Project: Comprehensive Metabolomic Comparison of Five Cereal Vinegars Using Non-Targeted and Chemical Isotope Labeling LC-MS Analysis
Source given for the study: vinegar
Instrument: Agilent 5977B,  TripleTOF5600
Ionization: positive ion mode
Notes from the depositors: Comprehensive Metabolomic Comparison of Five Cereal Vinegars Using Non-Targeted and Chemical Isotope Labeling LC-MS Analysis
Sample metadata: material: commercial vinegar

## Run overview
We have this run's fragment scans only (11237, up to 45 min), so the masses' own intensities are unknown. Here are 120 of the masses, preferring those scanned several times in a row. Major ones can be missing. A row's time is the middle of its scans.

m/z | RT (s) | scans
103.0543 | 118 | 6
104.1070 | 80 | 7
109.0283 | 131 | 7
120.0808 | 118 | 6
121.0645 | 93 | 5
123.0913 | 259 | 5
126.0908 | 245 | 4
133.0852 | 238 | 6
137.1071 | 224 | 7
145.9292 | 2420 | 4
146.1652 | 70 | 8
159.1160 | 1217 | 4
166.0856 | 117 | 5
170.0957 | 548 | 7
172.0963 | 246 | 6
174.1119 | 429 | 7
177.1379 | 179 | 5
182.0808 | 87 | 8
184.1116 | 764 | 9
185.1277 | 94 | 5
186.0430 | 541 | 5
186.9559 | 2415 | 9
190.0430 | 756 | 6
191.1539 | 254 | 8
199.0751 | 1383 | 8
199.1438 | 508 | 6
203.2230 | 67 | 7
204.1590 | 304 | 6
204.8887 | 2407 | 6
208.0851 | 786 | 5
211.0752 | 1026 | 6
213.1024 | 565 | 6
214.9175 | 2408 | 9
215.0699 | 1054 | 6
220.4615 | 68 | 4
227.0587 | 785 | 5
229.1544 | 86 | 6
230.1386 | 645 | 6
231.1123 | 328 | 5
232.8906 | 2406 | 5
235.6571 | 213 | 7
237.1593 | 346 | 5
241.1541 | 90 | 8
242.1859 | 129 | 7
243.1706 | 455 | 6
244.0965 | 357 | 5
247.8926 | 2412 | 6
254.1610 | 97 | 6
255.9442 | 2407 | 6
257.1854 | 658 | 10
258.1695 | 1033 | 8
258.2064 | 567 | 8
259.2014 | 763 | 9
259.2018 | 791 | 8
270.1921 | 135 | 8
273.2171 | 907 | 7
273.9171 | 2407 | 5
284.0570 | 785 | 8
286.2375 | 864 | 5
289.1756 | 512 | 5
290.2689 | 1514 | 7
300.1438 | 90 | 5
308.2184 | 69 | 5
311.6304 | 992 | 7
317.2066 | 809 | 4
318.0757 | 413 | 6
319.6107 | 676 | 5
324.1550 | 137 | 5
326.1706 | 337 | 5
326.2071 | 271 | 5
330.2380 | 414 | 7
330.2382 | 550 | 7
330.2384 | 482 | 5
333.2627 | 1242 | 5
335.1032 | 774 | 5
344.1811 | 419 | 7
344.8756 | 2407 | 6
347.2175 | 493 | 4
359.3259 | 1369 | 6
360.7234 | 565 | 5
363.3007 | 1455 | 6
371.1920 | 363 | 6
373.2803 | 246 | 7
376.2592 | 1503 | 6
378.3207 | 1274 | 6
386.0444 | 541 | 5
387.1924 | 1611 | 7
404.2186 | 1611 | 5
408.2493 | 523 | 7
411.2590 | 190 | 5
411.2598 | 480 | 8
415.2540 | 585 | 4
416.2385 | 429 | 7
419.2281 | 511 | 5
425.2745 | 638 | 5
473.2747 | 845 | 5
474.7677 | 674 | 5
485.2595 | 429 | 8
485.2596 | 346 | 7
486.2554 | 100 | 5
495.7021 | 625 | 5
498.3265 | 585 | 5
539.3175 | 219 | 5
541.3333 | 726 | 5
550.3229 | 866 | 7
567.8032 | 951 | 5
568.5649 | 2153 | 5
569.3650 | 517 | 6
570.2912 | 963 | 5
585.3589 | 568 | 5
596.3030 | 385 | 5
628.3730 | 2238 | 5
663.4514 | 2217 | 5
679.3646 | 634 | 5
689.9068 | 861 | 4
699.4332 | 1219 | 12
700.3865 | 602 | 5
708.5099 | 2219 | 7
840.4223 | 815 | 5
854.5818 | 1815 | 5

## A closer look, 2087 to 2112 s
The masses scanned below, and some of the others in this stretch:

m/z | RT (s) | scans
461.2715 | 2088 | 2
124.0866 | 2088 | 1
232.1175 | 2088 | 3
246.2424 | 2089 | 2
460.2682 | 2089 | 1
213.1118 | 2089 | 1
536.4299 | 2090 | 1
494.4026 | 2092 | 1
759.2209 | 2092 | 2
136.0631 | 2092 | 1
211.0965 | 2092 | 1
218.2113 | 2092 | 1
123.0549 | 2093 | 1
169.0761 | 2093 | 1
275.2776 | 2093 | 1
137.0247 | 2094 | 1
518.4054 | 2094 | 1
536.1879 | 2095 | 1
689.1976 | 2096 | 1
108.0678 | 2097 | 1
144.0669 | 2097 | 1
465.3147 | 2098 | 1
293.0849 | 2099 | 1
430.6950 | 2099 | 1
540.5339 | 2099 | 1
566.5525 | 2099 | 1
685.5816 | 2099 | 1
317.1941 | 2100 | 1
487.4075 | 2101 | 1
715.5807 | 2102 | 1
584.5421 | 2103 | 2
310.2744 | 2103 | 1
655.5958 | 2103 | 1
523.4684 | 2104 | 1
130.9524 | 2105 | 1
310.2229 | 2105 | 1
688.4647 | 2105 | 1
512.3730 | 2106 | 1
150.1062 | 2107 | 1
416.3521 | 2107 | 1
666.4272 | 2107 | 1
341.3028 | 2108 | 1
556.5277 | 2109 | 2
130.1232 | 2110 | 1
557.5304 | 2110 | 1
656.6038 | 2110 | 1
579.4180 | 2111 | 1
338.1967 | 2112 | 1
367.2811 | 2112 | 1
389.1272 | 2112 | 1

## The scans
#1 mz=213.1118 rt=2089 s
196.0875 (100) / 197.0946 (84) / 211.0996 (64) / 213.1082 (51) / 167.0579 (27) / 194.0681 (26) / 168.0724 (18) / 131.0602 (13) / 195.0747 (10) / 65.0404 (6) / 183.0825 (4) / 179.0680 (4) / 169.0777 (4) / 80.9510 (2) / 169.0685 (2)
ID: Candidate ion formulas, none certain: C12H13N4+, score 0.95. Top candidate: [M+H]+ of C12H12N4. Assuming C12H13N4+: assigned product ions: 196.0875 C12H10N3+, 131.0602 C8H7N2+. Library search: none.

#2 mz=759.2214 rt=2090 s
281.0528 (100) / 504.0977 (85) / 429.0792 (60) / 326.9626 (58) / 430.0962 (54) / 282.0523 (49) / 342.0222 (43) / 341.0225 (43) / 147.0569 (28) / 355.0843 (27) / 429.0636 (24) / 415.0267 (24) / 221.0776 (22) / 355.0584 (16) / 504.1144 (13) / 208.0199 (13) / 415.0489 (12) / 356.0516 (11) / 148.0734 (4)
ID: Reads as siloxane background ion. A better scan would help confirm this. (p = 0.93)

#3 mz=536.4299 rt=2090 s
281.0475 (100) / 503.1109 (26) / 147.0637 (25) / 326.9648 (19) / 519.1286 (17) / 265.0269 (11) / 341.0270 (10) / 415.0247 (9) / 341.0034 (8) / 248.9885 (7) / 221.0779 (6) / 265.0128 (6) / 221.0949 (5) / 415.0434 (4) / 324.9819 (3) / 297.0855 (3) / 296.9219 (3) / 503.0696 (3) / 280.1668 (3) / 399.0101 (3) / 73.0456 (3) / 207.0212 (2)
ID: Reads as siloxane background ion. (p = 0.95)

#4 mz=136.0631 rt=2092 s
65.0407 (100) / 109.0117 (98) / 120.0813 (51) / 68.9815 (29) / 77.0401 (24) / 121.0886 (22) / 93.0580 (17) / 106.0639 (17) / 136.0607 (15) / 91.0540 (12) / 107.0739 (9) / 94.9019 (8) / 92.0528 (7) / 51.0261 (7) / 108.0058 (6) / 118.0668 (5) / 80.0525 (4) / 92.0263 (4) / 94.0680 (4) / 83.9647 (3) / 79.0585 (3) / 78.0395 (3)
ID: Precursor loses HNCO to 93.0580. Small ions: 91.0540 C7H7+. Formula: undetermined. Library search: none.

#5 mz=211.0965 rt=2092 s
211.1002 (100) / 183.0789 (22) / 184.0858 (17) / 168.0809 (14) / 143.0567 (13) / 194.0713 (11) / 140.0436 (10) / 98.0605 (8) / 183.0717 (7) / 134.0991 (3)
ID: Precursor loses NH3 to 194.0713, HCN to 184.0858. Formula: undetermined. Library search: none.

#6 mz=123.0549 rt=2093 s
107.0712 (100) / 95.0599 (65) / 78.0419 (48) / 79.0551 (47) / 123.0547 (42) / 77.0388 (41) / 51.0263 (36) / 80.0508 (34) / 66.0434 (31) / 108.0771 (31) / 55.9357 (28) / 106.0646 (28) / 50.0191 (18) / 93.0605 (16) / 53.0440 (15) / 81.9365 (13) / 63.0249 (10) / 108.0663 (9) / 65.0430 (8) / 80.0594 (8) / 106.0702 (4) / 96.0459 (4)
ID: Ion C6H7N2O+, likely [M+H]+ of C6H6N2O; structure open.

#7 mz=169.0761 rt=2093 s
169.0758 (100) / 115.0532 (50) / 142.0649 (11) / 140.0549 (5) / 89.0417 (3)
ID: Ion formula probably C11H9N2+. This spectrum alone may not be enough to confirm it.

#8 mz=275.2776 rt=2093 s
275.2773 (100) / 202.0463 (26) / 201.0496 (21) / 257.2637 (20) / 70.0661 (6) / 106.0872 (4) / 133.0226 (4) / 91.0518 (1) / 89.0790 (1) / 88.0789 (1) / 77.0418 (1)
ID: Ion formula probably C16H36NO2+. The selected precursor is its M+1 isotope peak.

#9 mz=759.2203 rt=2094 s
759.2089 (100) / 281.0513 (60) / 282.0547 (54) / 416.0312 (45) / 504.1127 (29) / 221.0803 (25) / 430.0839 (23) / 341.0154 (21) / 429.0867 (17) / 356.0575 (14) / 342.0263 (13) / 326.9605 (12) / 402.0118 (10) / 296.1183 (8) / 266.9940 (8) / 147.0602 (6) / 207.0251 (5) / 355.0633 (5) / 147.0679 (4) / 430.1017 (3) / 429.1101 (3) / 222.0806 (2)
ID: Reads as siloxane background ion. (p = 0.95)

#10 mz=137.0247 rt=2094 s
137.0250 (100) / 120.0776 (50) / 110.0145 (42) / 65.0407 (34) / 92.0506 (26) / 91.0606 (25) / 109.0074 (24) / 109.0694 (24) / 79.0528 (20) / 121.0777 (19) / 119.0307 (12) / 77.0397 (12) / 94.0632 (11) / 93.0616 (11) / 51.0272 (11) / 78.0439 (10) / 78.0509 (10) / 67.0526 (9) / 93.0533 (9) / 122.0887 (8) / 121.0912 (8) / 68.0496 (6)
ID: Ion formula probably C7H6NS+. The selected precursor is its M+1 isotope peak.

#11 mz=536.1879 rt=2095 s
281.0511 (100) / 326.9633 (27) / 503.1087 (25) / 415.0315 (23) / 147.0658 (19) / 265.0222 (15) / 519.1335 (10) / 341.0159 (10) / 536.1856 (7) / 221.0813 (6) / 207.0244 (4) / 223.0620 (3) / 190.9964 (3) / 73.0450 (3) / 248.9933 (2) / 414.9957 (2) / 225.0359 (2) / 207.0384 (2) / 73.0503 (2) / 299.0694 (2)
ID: Reads as siloxane background ion. (p = 0.95)

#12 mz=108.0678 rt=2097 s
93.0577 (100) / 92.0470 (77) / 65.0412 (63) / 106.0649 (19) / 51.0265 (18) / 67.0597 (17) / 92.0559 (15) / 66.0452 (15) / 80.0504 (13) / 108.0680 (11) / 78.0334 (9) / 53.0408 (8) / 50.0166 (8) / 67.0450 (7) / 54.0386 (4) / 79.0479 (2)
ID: Small ions: 80.0504 C5H6N+, 78.0334 C5H4N+. Formula: undetermined. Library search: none.

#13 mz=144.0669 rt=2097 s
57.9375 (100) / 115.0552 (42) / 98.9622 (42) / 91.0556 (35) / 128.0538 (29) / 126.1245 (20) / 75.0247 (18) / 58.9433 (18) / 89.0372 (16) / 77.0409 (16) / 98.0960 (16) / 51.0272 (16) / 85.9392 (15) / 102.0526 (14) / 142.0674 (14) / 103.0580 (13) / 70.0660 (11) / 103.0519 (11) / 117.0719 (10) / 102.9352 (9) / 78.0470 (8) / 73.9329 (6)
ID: Precursor loses C2H2O3 to 70.0660. Small ions: 70.0660 C4H8N+. Formula: undetermined. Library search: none.

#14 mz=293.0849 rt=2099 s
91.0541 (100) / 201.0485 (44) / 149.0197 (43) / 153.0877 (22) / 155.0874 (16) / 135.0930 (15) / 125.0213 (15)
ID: Small ions: 91.0541 C7H7+. Often a marker: 91.0541 (benzyl or tropylium); isomers are possible. Candidate ion formulas, none certain: C10H14N4NaO5+, score 0.10. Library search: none.

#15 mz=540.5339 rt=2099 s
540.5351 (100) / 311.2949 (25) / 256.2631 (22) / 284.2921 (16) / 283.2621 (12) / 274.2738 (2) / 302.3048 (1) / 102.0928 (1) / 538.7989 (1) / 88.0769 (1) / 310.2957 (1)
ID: Composition C34H70NO3+; not identified further. (p = 0.99).
Annotated peaks: 256.2631: C16H34NO+ | 274.2738: C16H36NO2+ | 283.2621: C18H35O2+ | 302.3048: C18H40NO2+ | 311.2949: C20H39O2+ | 540.5351: C34H70NO3+ (precursor)

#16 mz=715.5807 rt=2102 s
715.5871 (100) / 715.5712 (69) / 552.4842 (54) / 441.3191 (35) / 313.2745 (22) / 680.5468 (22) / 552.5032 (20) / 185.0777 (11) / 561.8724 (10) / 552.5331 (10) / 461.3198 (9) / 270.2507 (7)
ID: Precursor loses H2O + NH3 to 680.5468. Candidate ion formulas, none certain: C40H79N2O8+, score 0.21. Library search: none.

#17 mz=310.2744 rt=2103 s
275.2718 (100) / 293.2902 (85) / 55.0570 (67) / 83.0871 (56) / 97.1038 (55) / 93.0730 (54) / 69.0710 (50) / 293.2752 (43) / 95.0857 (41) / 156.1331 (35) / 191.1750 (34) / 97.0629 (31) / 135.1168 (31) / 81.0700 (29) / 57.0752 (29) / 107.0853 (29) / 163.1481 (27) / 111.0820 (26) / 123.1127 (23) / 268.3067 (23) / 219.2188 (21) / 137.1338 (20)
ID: Small ions: 163.1481 C12H19+, 137.1338 C10H17+, 135.1168 C10H15+, 107.0853 C8H11+, 95.0857 C7H11+, 81.0700 C6H9+, 69.0710 C5H9+. Formula: undetermined. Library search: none.

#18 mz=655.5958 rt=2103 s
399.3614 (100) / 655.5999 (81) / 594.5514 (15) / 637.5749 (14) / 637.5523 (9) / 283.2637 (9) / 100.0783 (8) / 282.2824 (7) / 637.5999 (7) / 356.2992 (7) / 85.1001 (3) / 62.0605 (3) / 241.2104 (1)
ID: Ion formula probably C39H79N2O5+. (p = 0.70).
Annotated peaks: 283.2637: C18H35O2+ | 399.3614: C23H47N2O3+ | 655.5999: C39H79N2O5+ (precursor)
Structure candidates for C39H78N2O5 [M+H]+, most likely first: 0.37 CCCCCCCCCCCCCCCC(=O)N(CCO)CC(O)CN(CCO)C(=O)CCCCCCCCCCCCCCC | 0.05 CCCCCCCCCCCCCCCC(=O)N(CCO)C(C(C)O)N(CCO)C(=O)CCCCCCCCCCCCCCC | 0.58 not listed

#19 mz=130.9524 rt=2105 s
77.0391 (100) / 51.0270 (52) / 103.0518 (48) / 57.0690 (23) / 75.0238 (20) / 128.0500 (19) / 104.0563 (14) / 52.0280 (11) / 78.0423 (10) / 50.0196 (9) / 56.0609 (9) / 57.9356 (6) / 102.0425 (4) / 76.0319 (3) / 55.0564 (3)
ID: Formula: undetermined. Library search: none.

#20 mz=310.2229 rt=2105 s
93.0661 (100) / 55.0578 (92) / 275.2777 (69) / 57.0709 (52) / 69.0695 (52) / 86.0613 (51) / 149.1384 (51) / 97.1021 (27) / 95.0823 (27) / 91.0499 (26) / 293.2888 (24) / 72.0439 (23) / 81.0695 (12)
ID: Small ions: 97.1021 C7H13+, 86.0613 C4H8NO+, 81.0695 C6H9+, 72.0439 C3H6NO+, 69.0695 C5H9+, 57.0709 C4H9+. Formula: undetermined. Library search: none.

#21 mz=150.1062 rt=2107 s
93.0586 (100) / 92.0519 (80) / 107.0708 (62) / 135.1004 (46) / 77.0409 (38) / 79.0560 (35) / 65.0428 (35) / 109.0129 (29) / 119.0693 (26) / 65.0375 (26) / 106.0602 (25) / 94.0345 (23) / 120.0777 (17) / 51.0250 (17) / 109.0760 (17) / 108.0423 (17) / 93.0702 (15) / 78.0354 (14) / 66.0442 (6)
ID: Small ions: 93.0702 C7H9+. Formula: undetermined. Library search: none.

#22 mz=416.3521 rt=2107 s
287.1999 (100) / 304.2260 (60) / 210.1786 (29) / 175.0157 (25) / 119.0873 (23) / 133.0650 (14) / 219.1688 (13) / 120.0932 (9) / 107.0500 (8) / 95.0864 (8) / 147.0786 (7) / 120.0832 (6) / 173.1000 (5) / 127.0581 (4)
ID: Ion formula probably C27H46NO2+. This spectrum alone may not be enough to confirm it. (p = 0.63).
Annotated peaks: 95.0864: C7H11+ | 107.0500: C7H7O+ | 133.0650: C9H9O+ | 287.1999: C19H27O2+ | 304.2260: C19H30NO2+
Structure candidates for C27H45NO2 [M+H]+, most likely first: 0.07 Hupehenine, CC1CCC2C(C)C3CCC4C(CC5C4CC(O)C4CC(O)CCC45C)C3CN2C1 | 0.04 CC1=C2CC3C(CCC4CC(C)CCC43C)C2CCCC2C(CC(C)CN2O)OC1 | 0.04 CC1CCC2C(C)C3CCC4C(CC5C4CCC4CC(O)CCC45C)C3C[N+]2([O-])C1 (in silico) | 0.03 CC(C)CCCC(C)C1CCC2C3CC(=NO)C4=CC(O)CCC4(C)C3CCC12C | 0.82 not listed

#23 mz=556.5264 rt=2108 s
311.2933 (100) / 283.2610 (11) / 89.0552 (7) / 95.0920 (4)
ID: Ion formula probably C34H70NO4+. A better scan would help confirm this. (p = 0.78).
Annotated peaks: 311.2933: C20H39O2+
Structure candidates for C34H66O4 [M+NH4]+, most likely first: 0.06 3-tetradecanoyloxybutyl hexadecanoate, CCCCCCCCCCCCCCCC(=O)OCCC(C)OC(=O)CCCCCCCCCCCCC | 0.03 1-dodecanoyloxydecyl dodecanoate, CCCCCCCCCCCC(=O)OC(CCCCCCCCC)OC(=O)CCCCCCCCCCC | 0.03 1-O-pentadecan-7-yl 4-O-pentadecan-8-yl butanedioate, CCCCCCCCC(CCCCCC)OC(=O)CCC(=O)OC(CCCCCCC)CCCCCCC | 0.88 not listed

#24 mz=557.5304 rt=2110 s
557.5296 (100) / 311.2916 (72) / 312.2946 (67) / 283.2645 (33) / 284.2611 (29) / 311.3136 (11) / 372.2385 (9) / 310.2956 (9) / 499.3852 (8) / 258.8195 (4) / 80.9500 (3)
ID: Ion formula probably C34H70NO4+. The selected precursor is its M+1 isotope peak.

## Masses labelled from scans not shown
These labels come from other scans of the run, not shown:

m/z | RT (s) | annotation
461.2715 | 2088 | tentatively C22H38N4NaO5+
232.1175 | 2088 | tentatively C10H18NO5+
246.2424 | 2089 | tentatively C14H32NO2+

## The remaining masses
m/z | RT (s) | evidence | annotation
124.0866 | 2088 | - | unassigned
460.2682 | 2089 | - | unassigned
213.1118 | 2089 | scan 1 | unassigned
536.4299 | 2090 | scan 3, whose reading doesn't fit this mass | unassigned
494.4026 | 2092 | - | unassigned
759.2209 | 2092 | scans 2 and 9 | probably a siloxane background ion
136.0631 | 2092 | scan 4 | unassigned
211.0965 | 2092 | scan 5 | unassigned
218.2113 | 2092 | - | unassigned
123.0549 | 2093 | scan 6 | probably C6H6N2O [M+H]+
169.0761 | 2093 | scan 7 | tentatively C11H9N2+
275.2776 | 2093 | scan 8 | perhaps an isotope peak of C16H36NO2+
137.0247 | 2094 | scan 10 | perhaps an isotope peak of C7H6NS+
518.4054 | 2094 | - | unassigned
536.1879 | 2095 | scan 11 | probably a siloxane background ion
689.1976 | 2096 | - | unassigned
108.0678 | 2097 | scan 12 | unassigned
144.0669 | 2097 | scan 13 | unassigned
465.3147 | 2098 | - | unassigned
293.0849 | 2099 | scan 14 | unassigned
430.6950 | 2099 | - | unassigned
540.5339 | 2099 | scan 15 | C34H70NO3+
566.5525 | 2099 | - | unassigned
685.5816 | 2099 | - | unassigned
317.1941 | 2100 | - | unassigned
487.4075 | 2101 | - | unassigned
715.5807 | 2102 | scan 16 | unassigned
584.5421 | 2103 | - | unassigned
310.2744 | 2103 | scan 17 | unassigned
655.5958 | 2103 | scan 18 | tentatively C39H79N2O5+
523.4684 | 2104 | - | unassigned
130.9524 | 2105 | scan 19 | unassigned
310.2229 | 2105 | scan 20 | unassigned
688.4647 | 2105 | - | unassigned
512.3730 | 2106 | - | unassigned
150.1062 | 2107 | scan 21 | unassigned
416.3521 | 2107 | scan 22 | tentatively C27H46NO2+
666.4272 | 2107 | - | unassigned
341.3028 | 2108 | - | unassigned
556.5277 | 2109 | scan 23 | tentatively C34H70NO4+
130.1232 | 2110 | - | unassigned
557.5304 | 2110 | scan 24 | perhaps an isotope peak of C34H70NO4+
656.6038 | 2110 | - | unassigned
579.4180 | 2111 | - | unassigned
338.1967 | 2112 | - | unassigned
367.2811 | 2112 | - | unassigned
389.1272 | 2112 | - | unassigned